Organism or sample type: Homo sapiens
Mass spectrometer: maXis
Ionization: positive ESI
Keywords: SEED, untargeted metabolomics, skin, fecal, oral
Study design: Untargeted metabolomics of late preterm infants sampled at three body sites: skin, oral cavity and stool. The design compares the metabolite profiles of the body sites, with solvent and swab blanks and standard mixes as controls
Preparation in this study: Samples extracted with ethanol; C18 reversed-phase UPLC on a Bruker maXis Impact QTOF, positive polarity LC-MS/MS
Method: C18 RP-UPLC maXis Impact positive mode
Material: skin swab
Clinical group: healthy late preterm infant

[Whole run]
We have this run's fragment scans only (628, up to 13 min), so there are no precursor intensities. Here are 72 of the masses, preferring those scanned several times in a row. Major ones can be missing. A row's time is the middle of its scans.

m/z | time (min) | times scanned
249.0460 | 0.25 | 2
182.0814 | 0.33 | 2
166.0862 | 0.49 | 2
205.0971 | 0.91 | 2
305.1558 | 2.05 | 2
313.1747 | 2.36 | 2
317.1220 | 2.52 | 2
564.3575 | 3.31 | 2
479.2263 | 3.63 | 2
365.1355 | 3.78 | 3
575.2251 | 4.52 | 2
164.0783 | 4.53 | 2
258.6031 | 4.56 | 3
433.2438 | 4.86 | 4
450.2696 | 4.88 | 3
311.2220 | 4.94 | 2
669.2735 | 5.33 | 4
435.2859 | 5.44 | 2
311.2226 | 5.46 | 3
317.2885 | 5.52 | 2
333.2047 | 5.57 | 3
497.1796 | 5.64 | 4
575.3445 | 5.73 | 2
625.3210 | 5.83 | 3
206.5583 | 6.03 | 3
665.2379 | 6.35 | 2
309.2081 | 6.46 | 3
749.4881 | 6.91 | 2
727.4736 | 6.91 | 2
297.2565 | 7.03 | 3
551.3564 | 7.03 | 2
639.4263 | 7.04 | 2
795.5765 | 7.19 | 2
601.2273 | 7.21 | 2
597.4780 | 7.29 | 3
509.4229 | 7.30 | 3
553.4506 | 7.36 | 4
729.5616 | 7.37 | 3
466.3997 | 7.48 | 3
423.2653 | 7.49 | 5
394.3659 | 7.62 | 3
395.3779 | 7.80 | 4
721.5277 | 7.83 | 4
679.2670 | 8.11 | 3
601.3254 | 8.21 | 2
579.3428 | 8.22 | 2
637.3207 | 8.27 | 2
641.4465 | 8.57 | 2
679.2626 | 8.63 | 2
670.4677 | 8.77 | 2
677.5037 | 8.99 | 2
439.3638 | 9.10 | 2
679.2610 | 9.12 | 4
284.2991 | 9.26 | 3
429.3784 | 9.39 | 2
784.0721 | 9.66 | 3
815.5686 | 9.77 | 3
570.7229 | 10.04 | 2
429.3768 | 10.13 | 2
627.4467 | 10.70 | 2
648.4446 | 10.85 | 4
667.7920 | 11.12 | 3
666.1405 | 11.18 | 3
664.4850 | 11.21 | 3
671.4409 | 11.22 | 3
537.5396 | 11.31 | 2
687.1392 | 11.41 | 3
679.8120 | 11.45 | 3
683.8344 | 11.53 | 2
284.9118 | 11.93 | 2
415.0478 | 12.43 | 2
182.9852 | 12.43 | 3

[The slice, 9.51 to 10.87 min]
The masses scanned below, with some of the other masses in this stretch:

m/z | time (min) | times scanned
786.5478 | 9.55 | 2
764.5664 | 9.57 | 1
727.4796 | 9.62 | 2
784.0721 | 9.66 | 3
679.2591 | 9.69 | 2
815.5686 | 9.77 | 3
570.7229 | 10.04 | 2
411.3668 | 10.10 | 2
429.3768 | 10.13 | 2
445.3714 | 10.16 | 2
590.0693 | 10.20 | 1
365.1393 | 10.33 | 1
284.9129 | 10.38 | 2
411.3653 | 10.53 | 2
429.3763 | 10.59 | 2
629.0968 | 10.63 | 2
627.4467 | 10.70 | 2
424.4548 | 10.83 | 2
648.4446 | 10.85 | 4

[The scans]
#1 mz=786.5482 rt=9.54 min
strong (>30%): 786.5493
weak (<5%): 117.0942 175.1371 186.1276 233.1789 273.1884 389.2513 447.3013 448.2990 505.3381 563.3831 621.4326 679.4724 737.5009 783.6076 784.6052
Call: Best ion formula, uncertain: C44H78NNaO7P+. Another ion of the same compound would help confirm this. (p = 0.62).
Fragment ions:
- 273.1884 C18H25O2+
- 786.5493 C44H78NNaO7P+ precursor

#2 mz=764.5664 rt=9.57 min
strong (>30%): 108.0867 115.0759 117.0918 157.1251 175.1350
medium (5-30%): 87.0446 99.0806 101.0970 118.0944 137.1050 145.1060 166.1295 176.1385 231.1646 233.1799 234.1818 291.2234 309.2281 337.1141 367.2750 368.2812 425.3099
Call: Tentatively the lipid PC O-36:6 (C44H78NO7P, [M+H]+). This scan alone may not settle the call. (p = 0.59).
Fragment ions:
- 87.0446 C4H7O2+
- 99.0806 C6H11O+
- 101.0970 C6H13O+
- 115.0759 C6H11O2+
- 117.0918 C6H13O2+
- 175.1350 C9H19O3+
- 425.3099 C28H41O3+

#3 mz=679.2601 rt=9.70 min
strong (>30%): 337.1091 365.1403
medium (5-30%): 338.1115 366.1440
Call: Tentative formulas, best first: C33H43O15+ 0.39. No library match.

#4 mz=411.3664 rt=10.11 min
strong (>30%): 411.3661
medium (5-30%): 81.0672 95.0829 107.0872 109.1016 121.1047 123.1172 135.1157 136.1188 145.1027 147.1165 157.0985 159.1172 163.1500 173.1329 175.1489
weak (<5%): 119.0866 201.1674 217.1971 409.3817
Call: Ion formula C29H47O+; adduct and structure open. This scan alone may not settle the call. (p = 0.90).
Ranked candidates for C29H46O [M+H]+:
- CC(=CCC(C)C1CC1C)C1CCC2C3CC=C4CC(O)CCC4(C)C3CCC12C 0.05
- C=C(C(C)C)C1CC1C(C)C1CCC2C3CC=C4CC(O)CCC4(C)C3CCC12C 0.04
- 22-Dehydroclerosterol, C=C(C)C(C=CC(C)C1CCC2C3CC=C4CC(O)CCC4(C)C3CCC12C)CC 0.04
- CC(C)=C1C(C)C1CC(C)C1CCC2C3CC=C4CC(O)CCC4(C)C3CCC12C 0.03
- not listed 0.84
Fragment ions:
- 107.0872 C8H11+
- 109.1016 C8H13+
- 119.0866 C9H11+
- 123.1172 C9H15+
- 135.1157 C10H15+
- 145.1027 C11H13+
- 147.1165 C11H15+
- 159.1172 C12H15+
- 163.1500 C12H19+
- 173.1329 C13H17+
- 175.1489 C13H19+
- 217.1971 C16H25+
- 411.3661 C29H47O+ precursor

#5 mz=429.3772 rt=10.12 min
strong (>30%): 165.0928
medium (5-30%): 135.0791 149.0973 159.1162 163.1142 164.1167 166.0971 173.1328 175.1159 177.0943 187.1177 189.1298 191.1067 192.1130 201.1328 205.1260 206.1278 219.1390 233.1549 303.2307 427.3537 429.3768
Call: Ion formula C29H49O2+; adduct and structure open. (p = 0.93). Class: Prenol lipids. This scan alone may not settle the call.
Fragment ions:
- 135.0791 C9H11O+
- 149.0973 C10H13O+
- 159.1162 C12H15+
- 165.0928 C10H13O2+
- 173.1328 C13H17+
- 189.1298 C13H17O+
- 191.1067 C12H15O2+
- 219.1390 C14H19O2+
- 233.1549 C15H21O2+
- 303.2307 C20H31O2+
- 429.3768 C29H49O2+ precursor

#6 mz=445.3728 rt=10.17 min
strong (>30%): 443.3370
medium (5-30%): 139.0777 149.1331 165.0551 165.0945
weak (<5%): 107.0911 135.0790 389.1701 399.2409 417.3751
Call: Best ion formula, uncertain: C29H49O3+. This scan alone may not settle the call. Much of the strong signal is not assigned to this ion.

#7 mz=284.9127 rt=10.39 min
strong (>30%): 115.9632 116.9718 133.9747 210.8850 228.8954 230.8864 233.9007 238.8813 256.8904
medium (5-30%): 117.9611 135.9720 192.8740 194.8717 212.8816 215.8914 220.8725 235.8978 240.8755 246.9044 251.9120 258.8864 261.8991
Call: Likely inorganic or metal-containing ion. (p = 0.80)

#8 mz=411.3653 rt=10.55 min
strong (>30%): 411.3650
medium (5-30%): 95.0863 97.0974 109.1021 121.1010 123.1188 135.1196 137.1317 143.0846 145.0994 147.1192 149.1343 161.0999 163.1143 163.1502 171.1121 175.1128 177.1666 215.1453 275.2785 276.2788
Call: Likely formula C29H46O ([M+H]+, ion C29H47O+). (p = 0.76). Class: Steroids and steroid derivatives. This scan alone may not settle the call.
Ranked candidates for C29H46O [M+H]+:
- Stigmasta-4,6-dien-3-one, CCC(CCC(C)C1CCC2C3C=CC4=CC(=O)CCC4(C)C3CCC12C)C(C)C 0.35
- Stigmasta-3,5-dien-7-one, CCC(CCC(C)C1CCC2C3C(=O)C=C4C=CCCC4(C)C3CCC12C)C(C)C 0.06
- not listed 0.59
Fragment ions:
- 95.0863 C7H11+
- 109.1021 C8H13+
- 121.1010 C9H13+
- 123.1188 C9H15+
- 137.1317 C10H17+
- 143.0846 C11H11+
- 149.1343 C11H17+
- 163.1502 C12H19+
- 175.1128 C12H15O+
- 215.1453 C15H19O+
- 411.3650 C29H47O+ precursor

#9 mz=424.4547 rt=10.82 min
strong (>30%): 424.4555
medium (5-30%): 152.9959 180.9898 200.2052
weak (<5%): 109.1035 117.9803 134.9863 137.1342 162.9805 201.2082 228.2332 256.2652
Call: Best ion formula, uncertain: C28H58NO+. This scan alone may not settle the call.

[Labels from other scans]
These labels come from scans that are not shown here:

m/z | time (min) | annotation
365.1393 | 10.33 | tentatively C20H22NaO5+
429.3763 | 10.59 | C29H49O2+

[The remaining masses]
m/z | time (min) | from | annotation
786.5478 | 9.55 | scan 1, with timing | probably [M+Na]+ of the molecule that gives 764.5664 (tentatively PC O-36:6)
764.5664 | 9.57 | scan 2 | tentatively PC O-36:6, C44H78NO7P [M+H]+
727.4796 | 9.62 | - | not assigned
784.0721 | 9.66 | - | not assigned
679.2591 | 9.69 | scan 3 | not assigned
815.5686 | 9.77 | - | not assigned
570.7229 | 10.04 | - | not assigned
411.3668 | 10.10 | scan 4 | probably C29H47O+
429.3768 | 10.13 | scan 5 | probably C29H49O2+
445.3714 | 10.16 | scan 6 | tentatively C29H49O3+ (the spectrum may be mixed)
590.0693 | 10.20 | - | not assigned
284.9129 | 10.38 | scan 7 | probably an inorganic or metal-containing ion
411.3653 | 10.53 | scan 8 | probably C29H46O [M+H]+
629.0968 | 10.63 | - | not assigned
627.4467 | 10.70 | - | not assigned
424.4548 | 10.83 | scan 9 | tentatively C28H58NO+
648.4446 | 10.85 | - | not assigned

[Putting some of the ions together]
- At 9.57 min, 2 masses probably come from one molecule, tentatively PC O-36:6 (C44H78NO7P): 764.5664 [M+H]+ and 786.5478 [M+Na]+.